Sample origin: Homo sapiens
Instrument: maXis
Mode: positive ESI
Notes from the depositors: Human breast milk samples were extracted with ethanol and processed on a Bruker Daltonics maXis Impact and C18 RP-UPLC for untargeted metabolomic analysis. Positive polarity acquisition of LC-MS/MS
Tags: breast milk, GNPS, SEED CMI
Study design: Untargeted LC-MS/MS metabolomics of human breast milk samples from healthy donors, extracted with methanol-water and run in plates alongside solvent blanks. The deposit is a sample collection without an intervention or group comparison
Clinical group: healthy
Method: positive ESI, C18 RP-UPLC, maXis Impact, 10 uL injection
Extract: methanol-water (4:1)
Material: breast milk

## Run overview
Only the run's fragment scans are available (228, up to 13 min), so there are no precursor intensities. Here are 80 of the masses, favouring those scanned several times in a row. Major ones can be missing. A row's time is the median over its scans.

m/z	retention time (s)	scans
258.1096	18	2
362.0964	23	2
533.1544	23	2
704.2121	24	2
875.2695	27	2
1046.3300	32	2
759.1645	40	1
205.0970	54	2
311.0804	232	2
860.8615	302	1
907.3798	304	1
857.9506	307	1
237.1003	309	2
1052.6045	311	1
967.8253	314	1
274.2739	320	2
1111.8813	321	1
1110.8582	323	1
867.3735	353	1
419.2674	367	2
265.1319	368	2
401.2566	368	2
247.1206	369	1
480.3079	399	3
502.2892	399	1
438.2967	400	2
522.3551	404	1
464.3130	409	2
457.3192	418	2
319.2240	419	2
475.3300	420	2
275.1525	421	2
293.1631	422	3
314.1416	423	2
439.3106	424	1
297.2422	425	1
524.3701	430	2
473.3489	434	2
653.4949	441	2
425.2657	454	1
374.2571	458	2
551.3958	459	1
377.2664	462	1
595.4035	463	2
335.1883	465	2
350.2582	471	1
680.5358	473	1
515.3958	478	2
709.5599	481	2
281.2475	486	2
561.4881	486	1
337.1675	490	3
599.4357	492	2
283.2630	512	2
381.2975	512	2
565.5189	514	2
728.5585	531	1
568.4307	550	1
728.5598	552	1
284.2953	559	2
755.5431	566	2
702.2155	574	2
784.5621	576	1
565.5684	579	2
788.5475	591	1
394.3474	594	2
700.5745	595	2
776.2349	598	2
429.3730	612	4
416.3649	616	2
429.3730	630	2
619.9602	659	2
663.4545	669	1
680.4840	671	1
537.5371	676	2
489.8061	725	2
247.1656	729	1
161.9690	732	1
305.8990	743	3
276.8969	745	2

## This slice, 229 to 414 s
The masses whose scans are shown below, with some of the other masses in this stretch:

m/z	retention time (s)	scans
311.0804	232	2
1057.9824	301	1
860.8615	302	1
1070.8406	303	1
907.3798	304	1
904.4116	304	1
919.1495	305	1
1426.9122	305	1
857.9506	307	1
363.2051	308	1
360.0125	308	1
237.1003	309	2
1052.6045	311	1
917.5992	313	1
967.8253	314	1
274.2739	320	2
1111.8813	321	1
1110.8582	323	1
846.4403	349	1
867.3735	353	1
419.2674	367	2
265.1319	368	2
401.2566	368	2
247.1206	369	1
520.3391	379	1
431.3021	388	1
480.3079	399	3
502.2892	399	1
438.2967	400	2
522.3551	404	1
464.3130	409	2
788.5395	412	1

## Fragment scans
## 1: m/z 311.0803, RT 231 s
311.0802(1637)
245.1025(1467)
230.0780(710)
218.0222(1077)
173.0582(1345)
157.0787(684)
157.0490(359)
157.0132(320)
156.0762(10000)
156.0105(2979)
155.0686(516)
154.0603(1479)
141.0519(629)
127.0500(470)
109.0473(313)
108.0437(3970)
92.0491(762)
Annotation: Likely Sulfadimethoxine, COc1cc(NS(=O)(=O)c2ccc(N)cc2)nc(OC)n1 (C12H14N4O4S, [M+H]+). Class: Benzene and substituted derivatives.
Candidates for C12H14N4O4S [M+H]+, with the chance of each:
  Sulfadimethoxine, COc1cc(NS(=O)(=O)c2ccc(N)cc2)nc(OC)n1, p=78%
  sulphamoprine, COc1cc(OC)nc(NS(=O)(=O)c2ccc(N)cc2)n1, p=9%
  Sulfadoxine, COc1ncnc(NS(=O)(=O)c2ccc(N)cc2)c1OC, p=5%
  something else, p=8%
Peaks:
  92.0491: C6H6N+ (*c1ccc(N)cc1)
  108.0437: C6H6NO+
  127.0500: C5H7N2O2+ (C7H8N2O2S lost)
  154.0603: C6H8N3O2+ (*Nc1cc(OC)nc(OC)n1)
  156.0105: C6H6NO2S+ (*S(=O)(=O)c1ccc(N)cc1)
  156.0762: C6H10N3O2+ (*Nc1cc(OC)nc(OC)n1)
  173.0582: C9H7N3O+•
  218.0222: C6H8N3O4S+ (*S(=O)(=O)Nc1cc(OC)nc(OC)n1)
  245.1025: C12H13N4O2+ (H2O2S lost)
  311.0802: precursor

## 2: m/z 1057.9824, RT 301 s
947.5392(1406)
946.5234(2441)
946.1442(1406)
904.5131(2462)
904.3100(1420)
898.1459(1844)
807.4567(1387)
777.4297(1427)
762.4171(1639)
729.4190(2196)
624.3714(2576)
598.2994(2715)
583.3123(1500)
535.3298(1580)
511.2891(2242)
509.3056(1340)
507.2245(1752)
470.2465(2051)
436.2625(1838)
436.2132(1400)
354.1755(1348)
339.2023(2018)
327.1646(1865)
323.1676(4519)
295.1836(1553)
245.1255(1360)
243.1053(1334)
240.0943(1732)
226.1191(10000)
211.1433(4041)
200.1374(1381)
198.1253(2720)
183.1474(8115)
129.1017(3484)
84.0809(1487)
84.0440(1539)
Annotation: Low-mass fragments fit 84.0809 C5H10N+, 84.0440 C4H6NO+. Commonly read as 84.0440 (glutamate or glutamine fragment), though other structures fit.

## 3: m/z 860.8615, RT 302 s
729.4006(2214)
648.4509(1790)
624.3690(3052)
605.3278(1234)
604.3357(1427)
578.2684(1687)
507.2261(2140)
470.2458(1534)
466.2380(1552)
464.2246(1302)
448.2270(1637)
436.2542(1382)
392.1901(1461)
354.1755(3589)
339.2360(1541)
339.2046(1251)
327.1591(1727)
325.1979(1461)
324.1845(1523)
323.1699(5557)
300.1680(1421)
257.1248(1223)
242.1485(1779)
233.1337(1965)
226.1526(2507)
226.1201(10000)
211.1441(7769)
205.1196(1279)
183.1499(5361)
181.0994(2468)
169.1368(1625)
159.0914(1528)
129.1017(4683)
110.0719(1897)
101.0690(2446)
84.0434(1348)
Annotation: Low-mass fragments fit 159.0914 C10H11N2+, 84.0434 C4H6NO+. Commonly read as 159.0914 (tryptophan immonium), though other structures fit.

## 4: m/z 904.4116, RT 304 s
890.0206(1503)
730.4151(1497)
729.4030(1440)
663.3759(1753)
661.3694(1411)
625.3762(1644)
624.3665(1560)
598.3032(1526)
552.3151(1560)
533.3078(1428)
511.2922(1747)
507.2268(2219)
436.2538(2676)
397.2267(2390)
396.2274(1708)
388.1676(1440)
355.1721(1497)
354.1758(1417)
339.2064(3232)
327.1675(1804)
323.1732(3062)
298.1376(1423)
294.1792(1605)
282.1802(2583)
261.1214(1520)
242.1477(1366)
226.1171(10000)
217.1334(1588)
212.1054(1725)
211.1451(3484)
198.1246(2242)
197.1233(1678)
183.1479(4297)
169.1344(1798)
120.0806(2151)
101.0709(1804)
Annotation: Low-mass fragments fit 120.0806 C8H10N+, 101.0709 C4H9N2O+. Commonly read as 120.0806 (phenylalanine immonium), though other structures fit.

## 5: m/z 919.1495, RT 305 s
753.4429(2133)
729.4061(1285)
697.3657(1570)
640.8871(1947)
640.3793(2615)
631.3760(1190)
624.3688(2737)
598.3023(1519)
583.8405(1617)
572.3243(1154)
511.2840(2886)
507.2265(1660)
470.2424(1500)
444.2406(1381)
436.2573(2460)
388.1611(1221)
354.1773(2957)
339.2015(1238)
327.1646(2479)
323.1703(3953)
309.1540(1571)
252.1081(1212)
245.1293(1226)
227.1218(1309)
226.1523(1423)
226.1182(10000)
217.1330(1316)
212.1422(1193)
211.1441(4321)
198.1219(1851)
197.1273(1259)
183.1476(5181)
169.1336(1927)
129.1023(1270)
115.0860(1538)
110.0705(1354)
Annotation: Low-mass fragments fit 169.1336 C9H17N2O+, 129.1023 C6H13N2O+, 115.0860 C5H11N2O+, 110.0705 C5H8N3+.

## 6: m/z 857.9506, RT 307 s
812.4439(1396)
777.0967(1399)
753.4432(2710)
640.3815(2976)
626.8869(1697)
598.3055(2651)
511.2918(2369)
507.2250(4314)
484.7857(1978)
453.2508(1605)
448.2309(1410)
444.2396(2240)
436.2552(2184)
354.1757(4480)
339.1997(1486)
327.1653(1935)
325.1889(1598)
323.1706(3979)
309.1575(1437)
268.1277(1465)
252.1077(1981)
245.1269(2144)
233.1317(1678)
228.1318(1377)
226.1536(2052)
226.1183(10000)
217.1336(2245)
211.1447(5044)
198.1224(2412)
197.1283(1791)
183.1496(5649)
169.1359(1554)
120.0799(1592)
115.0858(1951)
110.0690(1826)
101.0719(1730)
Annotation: Low-mass fragments fit 120.0799 C8H10N+, 115.0858 C5H11N2O+. Commonly read as 120.0799 (phenylalanine immonium), though other structures fit.

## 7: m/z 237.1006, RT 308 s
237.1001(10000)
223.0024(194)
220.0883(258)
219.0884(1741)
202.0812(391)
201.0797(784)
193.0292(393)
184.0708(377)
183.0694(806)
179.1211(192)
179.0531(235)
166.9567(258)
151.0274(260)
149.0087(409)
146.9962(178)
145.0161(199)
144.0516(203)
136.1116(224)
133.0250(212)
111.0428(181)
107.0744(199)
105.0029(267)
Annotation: Mass differences fit 2 H2O to 201.0797, 3 H2O to 183.0694.

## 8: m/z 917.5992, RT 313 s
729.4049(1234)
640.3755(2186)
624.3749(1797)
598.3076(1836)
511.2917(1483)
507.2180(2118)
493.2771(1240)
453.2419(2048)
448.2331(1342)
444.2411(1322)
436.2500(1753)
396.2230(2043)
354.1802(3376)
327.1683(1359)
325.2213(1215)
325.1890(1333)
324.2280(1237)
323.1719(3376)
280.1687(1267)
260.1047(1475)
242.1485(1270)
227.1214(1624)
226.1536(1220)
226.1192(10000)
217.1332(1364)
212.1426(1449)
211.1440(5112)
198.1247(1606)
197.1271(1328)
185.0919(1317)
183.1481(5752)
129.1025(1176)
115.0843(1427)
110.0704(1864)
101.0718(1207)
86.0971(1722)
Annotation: Low-mass fragments fit 129.1025 C6H13N2O+, 110.0704 C5H8N3+, 86.0971 C5H12N+. Commonly read as 110.0704 (histidine immonium), 86.0971 (leucine or isoleucine immonium), though other structures fit.

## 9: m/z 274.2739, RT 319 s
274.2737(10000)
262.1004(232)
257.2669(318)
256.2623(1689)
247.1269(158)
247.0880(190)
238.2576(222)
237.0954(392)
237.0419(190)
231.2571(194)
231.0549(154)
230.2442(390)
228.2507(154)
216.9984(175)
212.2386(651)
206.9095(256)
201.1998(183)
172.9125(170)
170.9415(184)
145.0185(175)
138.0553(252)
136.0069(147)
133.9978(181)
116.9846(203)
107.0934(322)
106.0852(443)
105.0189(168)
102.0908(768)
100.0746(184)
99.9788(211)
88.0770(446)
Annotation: The ion is C16H36NO2+.

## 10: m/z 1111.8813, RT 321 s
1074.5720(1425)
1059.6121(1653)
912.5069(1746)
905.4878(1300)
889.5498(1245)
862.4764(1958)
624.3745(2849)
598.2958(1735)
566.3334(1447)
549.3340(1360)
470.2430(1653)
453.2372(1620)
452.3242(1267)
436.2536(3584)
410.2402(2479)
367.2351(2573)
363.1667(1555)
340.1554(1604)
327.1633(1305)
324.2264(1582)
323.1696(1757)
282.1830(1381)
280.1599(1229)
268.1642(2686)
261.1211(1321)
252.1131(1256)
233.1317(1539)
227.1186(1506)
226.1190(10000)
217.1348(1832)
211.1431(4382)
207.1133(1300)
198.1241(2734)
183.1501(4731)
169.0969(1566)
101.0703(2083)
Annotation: Low-mass fragments fit 169.0969 C8H13N2O2+, 101.0703 C4H9N2O+.

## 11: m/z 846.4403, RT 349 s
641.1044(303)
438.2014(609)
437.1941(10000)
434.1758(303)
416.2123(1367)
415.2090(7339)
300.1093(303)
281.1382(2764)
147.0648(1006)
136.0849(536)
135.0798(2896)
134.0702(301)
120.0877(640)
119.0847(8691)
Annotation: Tentative composition C48H64NO12+. This ion alone may not settle the call.
Peaks:
  119.0847: C9H11+
  135.0798: C9H11O+
  147.0648: C6H11O4+
  281.1382: C15H21O5+
  415.2090: C24H31O6+
  437.1941: C26H29O6+

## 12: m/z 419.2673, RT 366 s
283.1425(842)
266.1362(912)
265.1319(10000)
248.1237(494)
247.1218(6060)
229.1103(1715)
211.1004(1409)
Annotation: Tentative formulas, best first: C27H35N2O2+, score 0.23.

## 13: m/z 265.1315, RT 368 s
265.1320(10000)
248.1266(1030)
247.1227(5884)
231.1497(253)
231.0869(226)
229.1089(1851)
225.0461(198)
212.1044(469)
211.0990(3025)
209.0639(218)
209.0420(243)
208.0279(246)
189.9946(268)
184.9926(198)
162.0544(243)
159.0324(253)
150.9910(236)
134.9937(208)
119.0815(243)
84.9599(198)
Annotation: Mass differences fit 2 H2O to 229.1089, 3 H2O to 211.0990.

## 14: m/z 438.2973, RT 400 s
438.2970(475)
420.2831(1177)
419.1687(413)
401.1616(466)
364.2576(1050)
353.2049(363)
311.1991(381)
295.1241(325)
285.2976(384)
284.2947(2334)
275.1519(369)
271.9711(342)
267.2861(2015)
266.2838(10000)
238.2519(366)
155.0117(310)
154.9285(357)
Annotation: Likely the lipid LPE O-16:1 (C21H44NO6P, [M+H]+). This scan alone may not settle the call.
Peaks:
  266.2838: C18H36N+ (C3H9O6P lost)
  284.2947: C18H38NO+ (C3H7O5P lost)
  438.2970: precursor

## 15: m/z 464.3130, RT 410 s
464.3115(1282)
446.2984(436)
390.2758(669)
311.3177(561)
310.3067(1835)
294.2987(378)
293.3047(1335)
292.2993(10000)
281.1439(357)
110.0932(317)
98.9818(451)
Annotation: A weak lead: LPE O-18:2, C23H46NO6P, [M+H]+. This scan alone may not settle the call.
Peaks:
  292.2993: C20H38N+ (C3H9O6P lost)
  390.2758: C20H41NO4P+ (C3H6O2 lost)
  464.3115: precursor

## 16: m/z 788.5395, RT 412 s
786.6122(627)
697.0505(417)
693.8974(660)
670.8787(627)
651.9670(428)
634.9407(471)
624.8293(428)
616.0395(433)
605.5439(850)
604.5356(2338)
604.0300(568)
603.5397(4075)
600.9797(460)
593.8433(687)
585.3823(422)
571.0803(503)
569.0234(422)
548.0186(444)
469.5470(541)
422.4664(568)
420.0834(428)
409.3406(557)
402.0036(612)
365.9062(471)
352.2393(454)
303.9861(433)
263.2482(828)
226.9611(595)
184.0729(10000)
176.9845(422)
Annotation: C42H79NO10P+; most likely C42H78NO10P as [M+H]+. No structure assigned. Class: Glycerophospholipids. This scan alone may not settle the call.
Peaks:
  184.0729: C5H15NO4P+

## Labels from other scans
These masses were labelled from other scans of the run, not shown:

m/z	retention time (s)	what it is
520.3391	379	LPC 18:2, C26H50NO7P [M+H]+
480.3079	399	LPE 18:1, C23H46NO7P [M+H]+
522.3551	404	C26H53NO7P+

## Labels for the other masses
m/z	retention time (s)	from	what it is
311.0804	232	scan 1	likely Sulfadimethoxine, C12H14N4O4S [M+H]+, often an added standard
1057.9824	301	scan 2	unknown
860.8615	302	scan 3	unknown
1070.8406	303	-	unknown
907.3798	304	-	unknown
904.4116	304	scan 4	unknown
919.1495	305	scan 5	unknown
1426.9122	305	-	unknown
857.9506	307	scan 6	unknown
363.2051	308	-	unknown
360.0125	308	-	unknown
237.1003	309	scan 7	unknown
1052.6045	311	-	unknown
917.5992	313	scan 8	unknown
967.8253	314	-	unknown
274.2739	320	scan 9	probably C16H36NO2+
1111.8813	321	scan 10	unknown
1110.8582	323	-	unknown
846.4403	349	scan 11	tentatively C48H64NO12+
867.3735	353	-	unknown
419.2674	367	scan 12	unknown
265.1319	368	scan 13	unknown
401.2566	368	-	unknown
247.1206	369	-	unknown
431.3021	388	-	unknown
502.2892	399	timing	probably [M+Na]+ of the molecule that gives 480.3079 (LPE 18:1)
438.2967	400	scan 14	likely LPE O-16:1, C21H44NO6P [M+H]+
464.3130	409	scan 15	tentatively LPE O-18:2, C23H46NO6P [M+H]+
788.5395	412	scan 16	probably C42H78NO10P [M+H]+

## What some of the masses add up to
- At 399 s, 2 masses probably come from one molecule, LPE 18:1 (C23H46NO7P): 480.3079 [M+H]+ and 502.2892 [M+Na]+.